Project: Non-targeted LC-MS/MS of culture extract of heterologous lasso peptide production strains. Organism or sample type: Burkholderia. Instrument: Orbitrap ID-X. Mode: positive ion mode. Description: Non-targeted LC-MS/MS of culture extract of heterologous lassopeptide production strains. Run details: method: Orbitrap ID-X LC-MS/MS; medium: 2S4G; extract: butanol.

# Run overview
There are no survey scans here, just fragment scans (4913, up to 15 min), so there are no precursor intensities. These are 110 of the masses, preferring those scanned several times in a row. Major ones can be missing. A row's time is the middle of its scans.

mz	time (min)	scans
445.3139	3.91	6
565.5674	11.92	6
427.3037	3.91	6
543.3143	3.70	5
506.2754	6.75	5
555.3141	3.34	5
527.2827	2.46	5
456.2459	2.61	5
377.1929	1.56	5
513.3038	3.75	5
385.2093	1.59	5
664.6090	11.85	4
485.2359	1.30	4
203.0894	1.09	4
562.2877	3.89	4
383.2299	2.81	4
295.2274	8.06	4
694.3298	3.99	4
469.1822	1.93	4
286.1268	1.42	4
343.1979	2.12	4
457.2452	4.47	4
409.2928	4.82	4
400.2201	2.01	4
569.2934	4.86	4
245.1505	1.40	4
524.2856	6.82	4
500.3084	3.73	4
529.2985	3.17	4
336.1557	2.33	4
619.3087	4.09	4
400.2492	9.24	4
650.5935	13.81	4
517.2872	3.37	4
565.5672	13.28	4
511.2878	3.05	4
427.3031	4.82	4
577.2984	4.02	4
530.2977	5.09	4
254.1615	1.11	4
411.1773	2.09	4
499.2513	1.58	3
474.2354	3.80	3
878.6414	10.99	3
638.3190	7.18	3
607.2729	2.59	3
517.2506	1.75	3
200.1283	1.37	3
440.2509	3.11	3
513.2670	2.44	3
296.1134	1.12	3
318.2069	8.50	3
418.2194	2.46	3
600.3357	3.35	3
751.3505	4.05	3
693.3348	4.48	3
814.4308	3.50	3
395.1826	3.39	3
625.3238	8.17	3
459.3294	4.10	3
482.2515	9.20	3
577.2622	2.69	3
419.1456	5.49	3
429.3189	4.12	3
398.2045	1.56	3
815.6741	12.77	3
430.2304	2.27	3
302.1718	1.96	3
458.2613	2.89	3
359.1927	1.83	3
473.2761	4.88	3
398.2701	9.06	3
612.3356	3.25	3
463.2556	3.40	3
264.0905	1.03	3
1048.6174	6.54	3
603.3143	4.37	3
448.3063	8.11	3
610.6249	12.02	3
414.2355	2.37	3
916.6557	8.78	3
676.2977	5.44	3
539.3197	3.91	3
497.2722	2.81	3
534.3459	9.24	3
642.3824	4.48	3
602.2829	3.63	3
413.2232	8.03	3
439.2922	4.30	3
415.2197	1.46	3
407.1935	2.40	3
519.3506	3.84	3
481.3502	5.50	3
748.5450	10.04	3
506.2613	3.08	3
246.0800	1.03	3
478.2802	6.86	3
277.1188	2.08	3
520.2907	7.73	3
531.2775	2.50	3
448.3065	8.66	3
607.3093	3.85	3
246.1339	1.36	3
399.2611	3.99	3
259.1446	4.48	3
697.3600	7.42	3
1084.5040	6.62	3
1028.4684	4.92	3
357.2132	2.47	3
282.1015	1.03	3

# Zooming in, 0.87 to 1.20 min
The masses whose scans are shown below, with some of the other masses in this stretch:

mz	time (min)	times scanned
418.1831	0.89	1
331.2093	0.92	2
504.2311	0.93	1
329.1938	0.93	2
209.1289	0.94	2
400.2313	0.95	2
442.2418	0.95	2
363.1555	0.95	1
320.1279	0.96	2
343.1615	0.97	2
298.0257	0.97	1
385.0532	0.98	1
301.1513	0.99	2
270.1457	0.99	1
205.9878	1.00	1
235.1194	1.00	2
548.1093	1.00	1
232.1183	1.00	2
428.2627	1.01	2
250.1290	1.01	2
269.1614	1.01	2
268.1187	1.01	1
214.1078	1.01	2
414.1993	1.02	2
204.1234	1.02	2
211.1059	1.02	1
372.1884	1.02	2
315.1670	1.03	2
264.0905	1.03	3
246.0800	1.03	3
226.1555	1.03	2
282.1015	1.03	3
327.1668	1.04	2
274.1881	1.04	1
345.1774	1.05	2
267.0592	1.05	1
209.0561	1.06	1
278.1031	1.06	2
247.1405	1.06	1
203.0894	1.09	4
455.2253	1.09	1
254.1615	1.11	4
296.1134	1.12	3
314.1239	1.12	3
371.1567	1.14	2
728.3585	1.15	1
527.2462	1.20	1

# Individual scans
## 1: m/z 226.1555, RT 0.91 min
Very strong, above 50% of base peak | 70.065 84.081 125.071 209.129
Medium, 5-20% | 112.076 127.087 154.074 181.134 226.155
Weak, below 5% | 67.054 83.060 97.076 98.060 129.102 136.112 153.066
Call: Ion formula C11H20N3O2+; adduct and structure open. Estimated probability 0.99. Likely class: Carboxylic acids and derivatives. May be an in-source fragment.
Annotated peaks:
- 70.065 = C4H8N+ (C7H12N2O2 lost)
- 84.081 = C5H10N+ (C6H10N2O2 lost)
- 112.076 = C6H10NO+ (C5H10N2O lost)
- 125.071 = C6H9N2O+ (C5H11NO lost)
- 127.087 = C6H11N2O+ (C5H9NO lost)
- 154.074 = C7H10N2O2+•
- 181.134 = C10H17N2O+ (CH3NO lost)
- 209.129 = C11H17N2O2+ (NH3 lost)
- 226.155 = precursor

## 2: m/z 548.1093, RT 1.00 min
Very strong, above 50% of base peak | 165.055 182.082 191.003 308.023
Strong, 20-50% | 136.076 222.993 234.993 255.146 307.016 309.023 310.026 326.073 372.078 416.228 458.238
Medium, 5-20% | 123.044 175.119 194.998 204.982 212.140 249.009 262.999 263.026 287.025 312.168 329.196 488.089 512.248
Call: Mass differences fit C2H4O2 to 488.089, C6H8O6 to 372.078. By mass alone: 136.076 C8H10NO+, 123.044 C7H7O2+. Possible markers: 136.076 (tyrosine immonium). No formula scored well. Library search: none.

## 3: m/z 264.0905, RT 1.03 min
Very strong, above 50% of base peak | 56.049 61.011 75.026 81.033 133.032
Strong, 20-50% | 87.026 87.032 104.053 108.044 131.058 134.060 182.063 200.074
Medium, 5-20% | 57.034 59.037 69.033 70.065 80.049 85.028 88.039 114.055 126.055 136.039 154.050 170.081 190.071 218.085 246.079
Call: C10H18NO5S+; most likely C10H17NO5S as [M+H]+. No structure assigned. Estimated probability 0.96. Likely class: Carboxylic acids and derivatives.
Annotated peaks:
- 56.049 = C3H6N+
- 57.034 = C3H5O+
- 61.011 = C2H5S+
- 69.033 = C4H5O+ (C6H13NO4S lost)
- 70.065 = C4H8N+ (C6H10O5S lost)
- 75.026 = C3H7S+ (C7H11NO5 lost)
- 80.049 = C5H6N+ (C5H12O5S lost)
- 81.033 = C5H5O+ (C5H13NO4S lost)
- 85.028 = C4H5O2+ (C6H13NO3S lost)
- 87.026 = C4H7S+ (C6H11NO5 lost)
- 88.039 = C3H6NO2+ (C7H12O3S lost)
- 104.053 = C4H10NS+ (C6H8O5 lost)
- 108.044 = C6H6NO+
- 114.055 = C5H8NO2+ (C5H10O3S lost)
- 126.055 = C6H8NO2+ (C4H10O3S lost)
- 133.032 = C5H9O2S+ (C5H9NO3 lost)
- 134.060 = C8H8NO+
- 136.039 = C7H6NO2+
- 154.050 = C7H8NO3+
- 170.081 = C8H12NO3+ (C2H6O2S lost)
- 182.063 = C9H12NOS+
- 190.071 = C7H12NO5+ (C3H6S lost)
- 200.074 = C9H14NO2S+ (CH2O2 + H2O lost)
- 218.085 = C9H16NO3S+ (CH2O2 lost)
- 246.079 = C10H16NO4S+ (H2O lost)

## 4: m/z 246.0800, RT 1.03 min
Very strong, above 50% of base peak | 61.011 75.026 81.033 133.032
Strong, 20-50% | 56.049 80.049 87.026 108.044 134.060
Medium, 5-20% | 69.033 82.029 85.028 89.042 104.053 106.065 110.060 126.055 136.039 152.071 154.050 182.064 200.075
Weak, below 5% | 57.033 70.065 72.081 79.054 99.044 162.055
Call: Comes out with scan 3, and the two masses fit one molecule, C10H17NO5S, as [M+H]+ there and [M+H-H2O]+ here. So this ion is probably C10H16NO4S+.
Annotated peaks:
- 56.049 = C3H6N+ (C7H10O4S lost)
- 61.011 = C2H5S+ (C8H11NO4 lost)
- 69.033 = C4H5O+ (C6H11NO3S lost)
- 70.065 = C4H8N+ (C6H8O4S lost)
- 72.081 = C4H10N+ (C6H6O4S lost)
- 75.026 = C3H7S+ (C7H9NO4 lost)
- 80.049 = C5H6N+ (C5H10O4S lost)
- 81.033 = C5H5O+ (C5H11NO3S lost)
- 82.029 = C4H4NO+ (C6H12O3S lost)
- 85.028 = C4H5O2+ (C6H11NO2S lost)
- 87.026 = C4H7S+ (C6H9NO4 lost)
- 89.042 = C4H9S+ (C6H7NO4 lost)
- 104.053 = C4H10NS+ (C6H6O4 lost)
- 106.065 = C7H8N+ (C3H8O4S lost)
- 108.044 = C6H6NO+ (C4H10O3S lost)
- 110.060 = C6H8NO+ (C4H8O3S lost)
- 126.055 = C6H8NO2+ (C4H8O2S lost)
- 133.032 = C5H9O2S+ (C5H7NO2 lost)
- 134.060 = C8H8NO+
- 136.039 = C7H6NO2+
- 152.071 = C8H10NO2+ (C2H6O2S lost)
- 154.050 = C7H8NO3+ (C3H8OS lost)
- 162.055 = C9H8NO2+
- 182.064 = C9H12NOS+ (CH2O2 + H2O lost)
- 200.075 = C9H14NO2S+ (CH2O2 lost)

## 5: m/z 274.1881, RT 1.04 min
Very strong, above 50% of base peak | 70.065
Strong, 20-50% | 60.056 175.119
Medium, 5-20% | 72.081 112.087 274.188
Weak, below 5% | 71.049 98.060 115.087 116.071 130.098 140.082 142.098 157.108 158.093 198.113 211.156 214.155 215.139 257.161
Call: Ion formula C11H24N5O3+; adduct and structure open. Estimated probability 1.00.
Annotated peaks:
- 70.065 = C4H8N+
- 72.081 = C4H10N+
- 112.087 = C5H10N3+ (C6H14N2O3 lost)
- 116.071 = C5H10NO2+ (C6H14N4O lost)
- 175.119 = C6H15N4O2+ (C5H9NO lost)
- 274.188 = precursor

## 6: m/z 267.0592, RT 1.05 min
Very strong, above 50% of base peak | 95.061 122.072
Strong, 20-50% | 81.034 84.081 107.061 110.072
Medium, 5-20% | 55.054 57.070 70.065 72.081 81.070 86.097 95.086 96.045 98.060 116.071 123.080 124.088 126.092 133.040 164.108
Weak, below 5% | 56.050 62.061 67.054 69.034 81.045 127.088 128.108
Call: Tentative formulas, best first: C15H11N2OS+ 0.76. Top candidate: [M+H]+ of C15H10N2OS. Under C15H11N2OS+: fragment formulas: 133.040 C7H5N2O+, 96.045 C5H6NO+, 81.045 C4H5N2+, 81.034 C5H5O+, 69.034 C4H5O+. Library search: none.

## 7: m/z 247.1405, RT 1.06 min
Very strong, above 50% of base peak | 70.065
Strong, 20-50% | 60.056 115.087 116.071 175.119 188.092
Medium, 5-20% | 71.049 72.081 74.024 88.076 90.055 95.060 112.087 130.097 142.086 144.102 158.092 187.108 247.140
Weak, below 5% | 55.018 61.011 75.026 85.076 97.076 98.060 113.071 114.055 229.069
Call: C9H19N4O4+; most likely C9H18N4O4 as [M+H]+. No structure assigned. Estimated probability 0.88. Likely class: Carboxylic acids and derivatives.
Ranked candidates for C9H18N4O4 [M+H]+:
- CC(O)C(=O)NC(CCCNC(=N)N)C(=O)O (in silico), p=0.19
- Octopine, CC(NC(CCCNC(=N)N)C(=O)O)C(=O)O, p=0.04
- something else, p=0.77
Annotated peaks:
- 70.065 = C4H8N+ (C5H11N3O4 lost)
- 71.049 = C4H7O+ (C5H12N4O3 lost)
- 72.081 = C4H10N+ (C5H9N3O4 lost)
- 74.024 = C2H4NO2+ (C7H15N3O2 lost)
- 88.076 = C4H10NO+ (C5H9N3O3 lost)
- 90.055 = C3H8NO2+ (C6H11N3O2 lost)
- 95.060 = C5H7N2+ (C4H12N2O4 lost)
- 112.087 = C5H10N3+ (C4H9NO4 lost)
- 114.055 = C5H8NO2+ (C4H11N3O2 lost)
- 115.087 = C5H11N2O+ (C4H8N2O3 lost)
- 116.071 = C5H10NO2+ (C4H9N3O2 lost)
- 130.097 = C5H12N3O+ (C4H7NO3 lost)
- 142.086 = C7H12NO2+ (C2H7N3O2 lost)
- 144.102 = C7H14NO2+ (C2H5N3O2 lost)
- 158.092 = C6H12N3O2+ (C3H7NO2 lost)
- 175.119 = C6H15N4O2+ (C3H4O2 lost)
- 187.108 = C8H15N2O3+ (CH4N2O lost)
- 188.092 = C8H14NO4+ (CH5N3 lost)
- 247.140 = precursor

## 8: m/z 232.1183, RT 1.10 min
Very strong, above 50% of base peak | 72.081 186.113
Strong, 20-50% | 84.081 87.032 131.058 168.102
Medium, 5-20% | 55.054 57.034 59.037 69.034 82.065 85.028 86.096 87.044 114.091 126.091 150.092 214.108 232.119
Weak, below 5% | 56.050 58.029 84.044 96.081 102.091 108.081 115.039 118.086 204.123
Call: Ion formula C10H18NO5+; adduct and structure open. Estimated probability 0.99. Likely class: Carboxylic acids and derivatives.
Annotated peaks:
- 55.054 = C4H7+ (C6H11NO5 lost)
- 57.034 = C3H5O+ (C7H13NO4 lost)
- 69.034 = C4H5O+ (C6H13NO4 lost)
- 72.081 = C4H10N+ (C6H8O5 lost)
- 82.065 = C5H8N+ (C5H10O5 lost)
- 84.081 = C5H10N+ (C5H8O5 lost)
- 85.028 = C4H5O2+ (C6H13NO3 lost)
- 86.096 = C5H12N+ (C5H6O5 lost)
- 87.044 = C4H7O2+ (C6H11NO3 lost)
- 96.081 = C6H10N+ (C4H8O5 lost)
- 102.091 = C5H12NO+ (C5H6O4 lost)
- 108.081 = C7H10N+ (C3H8O5 lost)
- 114.091 = C6H12NO+ (C4H6O4 lost)
- 126.091 = C7H12NO+ (C3H6O4 lost)
- 150.092 = C9H12NO+
- 168.102 = C9H14NO2+ (CH2O2 + H2O lost)
- 186.113 = C9H16NO3+ (CH2O2 lost)
- 204.123 = C9H18NO4+ (CO lost)
- 214.108 = C10H16NO4+ (H2O lost)
- 232.119 = precursor

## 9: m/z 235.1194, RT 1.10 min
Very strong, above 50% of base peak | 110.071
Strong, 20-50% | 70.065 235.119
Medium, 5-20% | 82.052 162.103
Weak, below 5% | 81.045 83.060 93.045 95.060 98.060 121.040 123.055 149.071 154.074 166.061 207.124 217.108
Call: Cyclo(his-pro), C11H14N4O2, [M+H]+, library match (level 2). SMILES C1CCC2C(=O)NC(Cc3cnc[nH]3)C(=O)N12.
Annotated peaks:
- 70.065 = C4H8N+ (C7H7N3O2 lost)
- 81.045 = C4H5N2+ (C7H10N2O2 lost)
- 83.060 = C4H7N2+ (C7H8N2O2 lost)
- 93.045 = C5H5N2+ (C6H10N2O2 lost)
- 95.060 = C5H7N2+ (C6H8N2O2 lost)
- 98.060 = C5H8NO+ (C6H7N3O lost)
- 110.071 = C5H8N3+ (C6H7NO2 lost)
- 121.040 = C6H5N2O+ (C5H10N2O lost)
- 123.055 = C6H7N2O+ (C5H8N2O lost)
- 149.071 = C8H9N2O+ (C3H6N2O lost)
- 162.103 = C9H12N3+ (C2H3NO2 lost)
- 166.061 = C7H8N3O2+ (C4H7N lost)
- 207.124 = C10H15N4O+ (CO lost)
- 217.108 = C11H13N4O+ (H2O lost)
- 235.119 = precursor

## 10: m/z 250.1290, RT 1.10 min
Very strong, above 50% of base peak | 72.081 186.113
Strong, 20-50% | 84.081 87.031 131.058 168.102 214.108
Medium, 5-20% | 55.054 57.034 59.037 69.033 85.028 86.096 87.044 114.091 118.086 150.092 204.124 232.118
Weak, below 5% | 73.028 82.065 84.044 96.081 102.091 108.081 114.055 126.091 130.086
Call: C10H20NO6+; most likely C10H19NO6 as [M+H]+. No structure assigned. Estimated probability 0.89. Likely class: Carboxylic acids and derivatives.
Ranked candidates for C10H19NO6 [M+H]+:
- CC(C)C(NCC(=O)C(O)C(O)CO)C(=O)O, p=0.09
- CC(C)C(NCC1(O)OCC(O)C1O)C(=O)O (in silico), p=0.06
- something else, p=0.85
Annotated peaks:
- 55.054 = C4H7+ (C6H13NO6 lost)
- 57.034 = C3H5O+ (C7H15NO5 lost)
- 69.033 = C4H5O+ (C6H15NO5 lost)
- 72.081 = C4H10N+ (C6H10O6 lost)
- 84.081 = C5H10N+ (C5H10O6 lost)
- 85.028 = C4H5O2+ (C6H15NO4 lost)
- 86.096 = C5H12N+ (C5H8O6 lost)
- 87.044 = C4H7O2+ (C6H13NO4 lost)
- 114.091 = C6H12NO+ (C4H8O5 lost)
- 118.086 = C5H12NO2+ (C5H8O4 lost)
- 126.091 = C7H12NO+ (C3H8O5 lost)
- 150.092 = C9H12NO+
- 168.102 = C9H14NO2+
- 186.113 = C9H16NO3+ (CH2O2 + H2O lost)
- 204.124 = C9H18NO4+ (CH2O2 lost)
- 214.108 = C10H16NO4+ (2 H2O lost)
- 232.118 = C10H18NO5+ (H2O lost)

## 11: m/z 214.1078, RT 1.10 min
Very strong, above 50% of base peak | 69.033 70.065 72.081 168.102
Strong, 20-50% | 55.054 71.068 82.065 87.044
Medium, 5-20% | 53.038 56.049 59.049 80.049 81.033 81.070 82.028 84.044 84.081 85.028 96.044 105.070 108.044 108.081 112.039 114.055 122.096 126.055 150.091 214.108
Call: Elutes with scan 10, and the two masses fit one molecule, C10H19NO6, as [M+H]+ there and [M+H-2H2O]+ here. So this ion is probably C10H16NO4+.
Annotated peaks:
- 53.038 = C4H5+ (C6H11NO4 lost)
- 55.054 = C4H7+ (C6H9NO4 lost)
- 56.049 = C3H6N+ (C7H10O4 lost)
- 59.049 = C3H7O+ (C7H9NO3 lost)
- 69.033 = C4H5O+ (C6H11NO3 lost)
- 70.065 = C4H8N+ (C6H8O4 lost)
- 72.081 = C4H10N+ (C6H6O4 lost)
- 80.049 = C5H6N+ (C5H10O4 lost)
- 81.033 = C5H5O+ (C5H11NO3 lost)
- 81.070 = C6H9+ (C4H7NO4 lost)
- 82.028 = C4H4NO+ (C6H12O3 lost)
- 82.065 = C5H8N+ (C5H8O4 lost)
- 84.044 = C4H6NO+ (C6H10O3 lost)
- 84.081 = C5H10N+ (C5H6O4 lost)
- 85.028 = C4H5O2+ (C6H11NO2 lost)
- 87.044 = C4H7O2+ (C6H9NO2 lost)
- 96.044 = C5H6NO+ (C5H10O3 lost)
- 105.070 = C8H9+ (C2H7NO4 lost)
- 108.044 = C6H6NO+ (C4H10O3 lost)
- 108.081 = C7H10N+ (C3H6O4 lost)
- 112.039 = C5H6NO2+ (C5H10O2 lost)
- 114.055 = C5H8NO2+ (C5H8O2 lost)
- 122.096 = C8H12N+ (C2H4O4 lost)
- 126.055 = C6H8NO2+ (C4H8O2 lost)
- 150.091 = C9H12NO+ (CH2O2 + H2O lost)
- 168.102 = C9H14NO2+ (CH2O2 lost)
- 214.108 = precursor

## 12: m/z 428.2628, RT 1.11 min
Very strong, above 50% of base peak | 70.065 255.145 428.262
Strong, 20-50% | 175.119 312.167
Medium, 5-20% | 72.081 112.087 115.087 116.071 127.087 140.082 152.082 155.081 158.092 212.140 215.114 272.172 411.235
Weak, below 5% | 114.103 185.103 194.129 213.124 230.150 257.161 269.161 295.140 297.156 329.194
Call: C18H34N7O5+; most likely C18H33N7O5 as [M+H]+. No structure assigned. Estimated probability 0.96. Likely class: Polypeptides.
Annotated peaks:
- 70.065 = C4H8N+
- 72.081 = C4H10N+
- 112.087 = C5H10N3+
- 115.087 = C5H11N2O+
- 116.071 = C5H10NO2+
- 127.087 = C6H11N2O+
- 140.082 = C6H10N3O+
- 152.082 = C7H10N3O+
- 155.081 = C7H11N2O2+
- 158.092 = C6H12N3O2+
- 175.119 = C6H15N4O2+
- 212.140 = C10H18N3O2+
- 213.124 = C10H17N2O3+
- 215.114 = C8H15N4O3+
- 255.145 = C11H19N4O3+ (C7H15N3O2 lost)
- 257.161 = C11H21N4O3+ (C7H13N3O2 lost)
- 269.161 = C12H21N4O3+ (C6H13N3O2 lost)
- 272.172 = C11H22N5O3+ (C7H12N2O2 lost)
- 312.167 = C13H22N5O4+ (C5H12N2O lost)
- 411.235 = C18H31N6O5+ (NH3 lost)
- 428.262 = precursor

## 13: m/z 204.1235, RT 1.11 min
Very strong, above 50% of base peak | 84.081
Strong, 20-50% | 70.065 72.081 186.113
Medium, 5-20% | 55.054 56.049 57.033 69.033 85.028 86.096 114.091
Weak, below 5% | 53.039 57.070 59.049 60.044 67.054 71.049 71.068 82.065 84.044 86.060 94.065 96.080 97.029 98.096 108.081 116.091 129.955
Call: Ion formula C9H18NO4+; adduct and structure open. Estimated probability 1.00.
Annotated peaks:
- 55.054 = C4H7+ (C5H11NO4 lost)
- 56.049 = C3H6N+ (C6H12O4 lost)
- 57.033 = C3H5O+ (C6H13NO3 lost)
- 57.070 = C4H9+ (C5H9NO4 lost)
- 69.033 = C4H5O+ (C5H13NO3 lost)
- 70.065 = C4H8N+ (C5H10O4 lost)
- 72.081 = C4H10N+ (C5H8O4 lost)
- 82.065 = C5H8N+ (C4H10O4 lost)
- 84.081 = C5H10N+ (C4H8O4 lost)
- 85.028 = C4H5O2+ (C5H13NO2 lost)
- 86.096 = C5H12N+ (C4H6O4 lost)
- 96.080 = C6H10N+ (C3H8O4 lost)
- 114.091 = C6H12NO+ (C3H6O3 lost)
- 186.113 = C9H16NO3+ (H2O lost)

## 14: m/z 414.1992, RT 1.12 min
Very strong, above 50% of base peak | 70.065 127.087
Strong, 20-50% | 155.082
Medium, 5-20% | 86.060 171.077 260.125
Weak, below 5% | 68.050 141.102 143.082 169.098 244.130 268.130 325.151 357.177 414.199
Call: C17H28N5O7+; most likely C17H27N5O7 as [M+H]+. No structure assigned. Estimated probability 0.97.
Ranked candidates for C17H27N5O7 [M+H]+:
- CC(NC(=O)CNC(=O)C1CC(O)CN1C(=O)C1CCCN1C(=O)CN)C(=O)O (in silico), p=0.14
- something else, p=0.86
Annotated peaks:
- 70.065 = C4H8N+
- 86.060 = C4H8NO+
- 127.087 = C6H11N2O+
- 155.082 = C7H11N2O2+
- 171.077 = C7H11N2O3+
- 260.125 = C10H18N3O5+ (C7H10N2O2 lost)
- 414.199 = precursor

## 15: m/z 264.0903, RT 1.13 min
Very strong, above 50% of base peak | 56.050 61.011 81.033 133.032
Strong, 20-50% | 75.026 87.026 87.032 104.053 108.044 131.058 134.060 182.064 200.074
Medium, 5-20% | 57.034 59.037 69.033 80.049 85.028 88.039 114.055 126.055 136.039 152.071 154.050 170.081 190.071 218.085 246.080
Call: C10H18NO5S+; most likely C10H17NO5S as [M+H]+. No structure assigned. Estimated probability 0.96. Likely class: Carboxylic acids and derivatives.
Annotated peaks:
- 56.050 = C3H6N+
- 57.034 = C3H5O+
- 61.011 = C2H5S+
- 69.033 = C4H5O+ (C6H13NO4S lost)
- 75.026 = C3H7S+ (C7H11NO5 lost)
- 80.049 = C5H6N+ (C5H12O5S lost)
- 81.033 = C5H5O+ (C5H13NO4S lost)
- 85.028 = C4H5O2+ (C6H13NO3S lost)
- 87.026 = C4H7S+ (C6H11NO5 lost)
- 88.039 = C3H6NO2+ (C7H12O3S lost)
- 104.053 = C4H10NS+ (C6H8O5 lost)
- 108.044 = C6H6NO+
- 114.055 = C5H8NO2+ (C5H10O3S lost)
- 126.055 = C6H8NO2+ (C4H10O3S lost)
- 133.032 = C5H9O2S+ (C5H9NO3 lost)
- 134.060 = C8H8NO+
- 136.039 = C7H6NO2+
- 152.071 = C8H10NO2+
- 154.050 = C7H8NO3+
- 170.081 = C8H12NO3+ (C2H6O2S lost)
- 182.064 = C9H12NOS+
- 190.071 = C7H12NO5+ (C3H6S lost)
- 200.074 = C9H14NO2S+ (CH2O2 + H2O lost)
- 218.085 = C9H16NO3S+ (CH2O2 lost)
- 246.080 = C10H16NO4S+ (H2O lost)

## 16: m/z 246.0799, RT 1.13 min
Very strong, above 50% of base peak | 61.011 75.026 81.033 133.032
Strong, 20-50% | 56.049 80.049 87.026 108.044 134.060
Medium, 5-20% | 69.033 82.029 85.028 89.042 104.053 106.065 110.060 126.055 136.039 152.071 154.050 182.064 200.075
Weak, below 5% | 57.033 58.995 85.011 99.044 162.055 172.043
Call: Comes out with scan 3, and together they fit one molecule, C10H17NO5S, as [M+H]+ there and [M+H-H2O]+ here. The ion is then C10H16NO4S+.
Annotated peaks:
- 56.049 = C3H6N+ (C7H10O4S lost)
- 61.011 = C2H5S+ (C8H11NO4 lost)
- 69.033 = C4H5O+ (C6H11NO3S lost)
- 75.026 = C3H7S+ (C7H9NO4 lost)
- 80.049 = C5H6N+ (C5H10O4S lost)
- 81.033 = C5H5O+ (C5H11NO3S lost)
- 82.029 = C4H4NO+ (C6H12O3S lost)
- 85.028 = C4H5O2+ (C6H11NO2S lost)
- 87.026 = C4H7S+ (C6H9NO4 lost)
- 89.042 = C4H9S+ (C6H7NO4 lost)
- 104.053 = C4H10NS+ (C6H6O4 lost)
- 106.065 = C7H8N+ (C3H8O4S lost)
- 108.044 = C6H6NO+ (C4H10O3S lost)
- 110.060 = C6H8NO+ (C4H8O3S lost)
- 126.055 = C6H8NO2+ (C4H8O2S lost)
- 133.032 = C5H9O2S+ (C5H7NO2 lost)
- 134.060 = C8H8NO+
- 136.039 = C7H6NO2+
- 152.071 = C8H10NO2+ (C2H6O2S lost)
- 154.050 = C7H8NO3+ (C3H8OS lost)
- 162.055 = C9H8NO2+
- 182.064 = C9H12NOS+ (CH2O2 + H2O lost)
- 200.075 = C9H14NO2S+ (CH2O2 lost)

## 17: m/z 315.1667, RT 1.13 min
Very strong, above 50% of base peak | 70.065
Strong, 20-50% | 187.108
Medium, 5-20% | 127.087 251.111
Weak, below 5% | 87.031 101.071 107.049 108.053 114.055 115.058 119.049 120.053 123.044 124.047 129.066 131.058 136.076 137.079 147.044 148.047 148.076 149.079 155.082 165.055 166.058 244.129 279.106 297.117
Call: C13H23N4O5+; most likely C13H22N4O5 as [M+H]+. No structure assigned. Estimated probability 0.96. Likely class: Polypeptides.
Ranked candidates for C13H22N4O5 [M+H]+:
- CC(N)C(=O)NCC(=O)N1CCCC1C(=O)NC(C)C(=O)O (in silico), p=0.21
- something else, p=0.79
Annotated peaks:
- 70.065 = C4H8N+
- 114.055 = C5H8NO2+
- 123.044 = C7H7O2+ (C6H16N4O3 lost)
- 127.087 = C6H11N2O+ (C7H12N2O4 lost)
- 187.108 = C8H15N2O3+ (C5H8N2O2 lost)

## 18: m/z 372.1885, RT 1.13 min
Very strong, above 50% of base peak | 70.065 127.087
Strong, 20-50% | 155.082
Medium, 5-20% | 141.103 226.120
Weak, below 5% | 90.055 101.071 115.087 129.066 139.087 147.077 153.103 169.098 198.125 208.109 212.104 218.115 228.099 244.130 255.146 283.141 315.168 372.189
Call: C15H26N5O6+; most likely C15H25N5O6 as [M+H]+. No structure assigned. Estimated probability 1.00. Likely class: Polypeptides.
Ranked candidates for C15H25N5O6 [M+H]+:
- CC(NC(=O)CNC(=O)C(C)NC(=O)C1CCCN1C(=O)CN)C(=O)O, p=0.47
- something else, p=0.53
Annotated peaks:
- 70.065 = C4H8N+
- 127.087 = C6H11N2O+
- 141.103 = C7H13N2O+
- 147.077 = C5H11N2O3+
- 155.082 = C7H11N2O2+
- 169.098 = C8H13N2O2+
- 208.109 = C10H14N3O2+ (C5H12N2O4 lost)
- 372.189 = precursor

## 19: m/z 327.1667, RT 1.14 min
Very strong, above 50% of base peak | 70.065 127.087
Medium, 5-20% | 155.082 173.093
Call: C14H23N4O5+; most likely C14H22N4O5 as [M+H]+. No structure assigned. Estimated probability 0.99.
Ranked candidates for C14H22N4O5 [M+H]+:
- NCC(=O)N1CCCC1C(=O)N1CCCC1C(=O)NCC(=O)O (in silico), p=0.15
- something else, p=0.85
Annotated peaks:
- 70.065 = C4H8N+
- 127.087 = C6H11N2O+
- 155.082 = C7H11N2O2+ (C7H12N2O3 lost)
- 173.093 = C7H13N2O3+ (C7H10N2O2 lost)

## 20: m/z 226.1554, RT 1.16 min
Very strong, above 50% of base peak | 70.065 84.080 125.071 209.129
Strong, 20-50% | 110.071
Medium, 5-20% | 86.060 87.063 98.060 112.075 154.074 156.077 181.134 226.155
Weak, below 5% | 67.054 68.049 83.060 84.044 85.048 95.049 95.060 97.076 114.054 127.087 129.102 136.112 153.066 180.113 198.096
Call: Ion formula C11H20N3O2+; adduct and structure open. Estimated probability 0.99. Likely class: Carboxylic acids and derivatives. May be an in-source fragment.
Annotated peaks:
- 70.065 = C4H8N+ (C7H12N2O2 lost)
- 84.080 = C5H10N+ (C6H10N2O2 lost)
- 86.060 = C4H8NO+ (C7H12N2O lost)
- 98.060 = C5H8NO+ (C6H12N2O lost)
- 110.071 = C5H8N3+ (C6H12O2 lost)
- 125.071 = C6H9N2O+ (C5H11NO lost)
- 154.074 = C7H10N2O2+•
- 156.077 = C6H10N3O2+ (C5H10 lost)
- 181.134 = C10H17N2O+ (CH3NO lost)
- 209.129 = C11H17N2O2+ (NH3 lost)
- 226.155 = precursor

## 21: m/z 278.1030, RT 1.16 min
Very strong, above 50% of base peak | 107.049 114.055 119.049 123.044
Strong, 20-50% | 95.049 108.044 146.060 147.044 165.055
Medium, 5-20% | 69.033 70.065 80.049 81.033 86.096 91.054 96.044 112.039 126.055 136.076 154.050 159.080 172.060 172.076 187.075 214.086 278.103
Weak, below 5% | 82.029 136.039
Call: Ion formula C14H16NO5+; adduct and structure open. Estimated probability 0.97. Likely class: Carboxylic acids and derivatives.
Annotated peaks:
- 69.033 = C4H5O+
- 70.065 = C4H8N+
- 80.049 = C5H6N+ (C9H10O5 lost)
- 81.033 = C5H5O+ (C9H11NO4 lost)
- 82.029 = C4H4NO+ (C10H12O4 lost)
- 91.054 = C7H7+ (C7H9NO5 lost)
- 95.049 = C6H7O+ (C8H9NO4 lost)
- 96.044 = C5H6NO+ (C9H10O4 lost)
- 107.049 = C7H7O+ (C7H9NO4 lost)
- 108.044 = C6H6NO+ (C8H10O4 lost)
- 112.039 = C5H6NO2+ (C9H10O3 lost)
- 114.055 = C5H8NO2+ (C9H8O3 lost)
- 119.049 = C8H7O+ (C6H9NO4 lost)
- 123.044 = C7H7O2+ (C7H9NO3 lost)
- 126.055 = C6H8NO2+ (C8H8O3 lost)
- 136.039 = C7H6NO2+ (C7H10O3 lost)
- 136.076 = C8H10NO+ (C6H6O4 lost)
- 146.060 = C9H8NO+ (C5H8O4 lost)
- 147.044 = C9H7O2+ (C5H9NO3 lost)
- 154.050 = C7H8NO3+ (C7H8O2 lost)
- 159.080 = C11H11O+ (C3H5NO4 lost)
- 165.055 = C9H9O3+ (C5H7NO2 lost)
- 172.060 = C7H10NO4+ (C7H6O lost)
- 172.076 = C11H10NO+ (C3H6O4 lost)
- 187.075 = C12H11O2+ (C2H5NO3 lost)
- 214.086 = C13H12NO2+ (CH2O2 + H2O lost)
- 278.103 = precursor

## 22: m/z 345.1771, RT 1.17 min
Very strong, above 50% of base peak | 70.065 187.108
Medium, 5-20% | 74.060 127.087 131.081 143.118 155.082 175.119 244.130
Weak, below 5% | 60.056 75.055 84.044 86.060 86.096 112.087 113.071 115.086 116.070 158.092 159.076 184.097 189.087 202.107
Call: C14H25N4O6+; most likely C14H24N4O6 as [M+H]+. No structure assigned. Estimated probability 0.98. Likely class: Polypeptides.
Ranked candidates for C14H24N4O6 [M+H]+:
- CC(NC(=O)C1CCCN1C(=O)CNC(=O)C(N)C(C)O)C(=O)O (in silico), p=0.18
- something else, p=0.82
Annotated peaks:
- 70.065 = C4H8N+
- 74.060 = C3H8NO+
- 86.096 = C5H12N+
- 127.087 = C6H11N2O+
- 131.081 = C5H11N2O2+
- 143.118 = C7H15N2O+
- 155.082 = C7H11N2O2+ (C7H14N2O4 lost)
- 175.119 = C6H15N4O2+ (C8H10O4 lost)
- 187.108 = C8H15N2O3+ (C6H10N2O3 lost)
- 244.130 = C10H18N3O4+ (C4H7NO2 lost)

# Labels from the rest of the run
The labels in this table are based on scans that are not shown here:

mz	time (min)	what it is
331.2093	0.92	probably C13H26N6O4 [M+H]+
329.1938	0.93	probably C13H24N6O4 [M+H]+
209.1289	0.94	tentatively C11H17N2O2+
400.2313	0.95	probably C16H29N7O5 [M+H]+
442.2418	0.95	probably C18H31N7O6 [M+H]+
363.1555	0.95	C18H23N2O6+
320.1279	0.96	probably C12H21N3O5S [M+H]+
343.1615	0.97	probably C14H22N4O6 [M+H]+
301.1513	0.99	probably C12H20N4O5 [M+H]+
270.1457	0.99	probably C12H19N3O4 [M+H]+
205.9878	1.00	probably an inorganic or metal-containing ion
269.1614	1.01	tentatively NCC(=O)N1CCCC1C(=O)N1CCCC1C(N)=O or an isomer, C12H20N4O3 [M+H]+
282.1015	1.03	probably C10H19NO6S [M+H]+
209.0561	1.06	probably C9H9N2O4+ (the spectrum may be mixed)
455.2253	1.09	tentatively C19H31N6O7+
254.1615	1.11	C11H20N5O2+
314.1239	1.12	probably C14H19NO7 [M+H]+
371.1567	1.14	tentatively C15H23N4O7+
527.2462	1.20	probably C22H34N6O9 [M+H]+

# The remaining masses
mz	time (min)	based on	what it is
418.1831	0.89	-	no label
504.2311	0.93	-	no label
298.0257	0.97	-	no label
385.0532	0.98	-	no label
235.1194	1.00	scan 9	putatively Cyclo(his-pro), C11H14N4O2 [M+H]+
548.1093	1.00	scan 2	no label
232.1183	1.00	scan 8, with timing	probably [M+H-H2O]+ of the molecule that gives 250.1290 (C10H19NO6)
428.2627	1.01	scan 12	probably C18H33N7O5 [M+H]+
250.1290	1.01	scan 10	probably C10H19NO6 [M+H]+
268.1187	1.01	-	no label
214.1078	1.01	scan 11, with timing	probably [M+H-2H2O]+ of the molecule that gives 250.1290 (C10H19NO6)
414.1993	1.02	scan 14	probably C17H27N5O7 [M+H]+
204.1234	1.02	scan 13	C9H18NO4+
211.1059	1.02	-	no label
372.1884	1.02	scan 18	probably C15H25N5O6 [M+H]+
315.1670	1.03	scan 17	probably C13H22N4O5 [M+H]+
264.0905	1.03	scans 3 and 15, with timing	probably [M+H-H2O]+ of the molecule that gives 282.1015 (C10H19NO6S)
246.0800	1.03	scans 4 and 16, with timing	probably [M+H-2H2O]+ of the molecule that gives 282.1015 (C10H19NO6S)
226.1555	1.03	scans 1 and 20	C11H20N3O2+
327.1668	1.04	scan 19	probably C14H22N4O5 [M+H]+
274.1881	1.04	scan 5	C11H24N5O3+
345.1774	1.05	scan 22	probably C14H24N4O6 [M+H]+
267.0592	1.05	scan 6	no label
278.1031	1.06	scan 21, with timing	probably [M+H-2H2O]+ of the molecule that gives 314.1239 (C14H19NO7)
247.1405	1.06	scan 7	probably C9H18N4O4 [M+H]+
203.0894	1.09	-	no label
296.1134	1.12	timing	probably [M+H-H2O]+ of the molecule that gives 314.1239 (C14H19NO7)
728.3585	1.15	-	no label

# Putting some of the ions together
- At 1.01 min, 3 masses probably come from one molecule, C10H19NO6: 250.1290 [M+H]+, 232.1183 [M+H-H2O]+ and 214.1078 [M+H-2H2O]+.
- At 1.03 min, 3 masses probably come from one molecule, C10H19NO6S: 282.1015 [M+H]+, 264.0905 [M+H-H2O]+ and 246.0800 [M+H-2H2O]+.
- At 1.12 min, 3 masses probably come from one molecule, C14H19NO7: 314.1239 [M+H]+, 296.1134 [M+H-H2O]+ and 278.1031 [M+H-2H2O]+.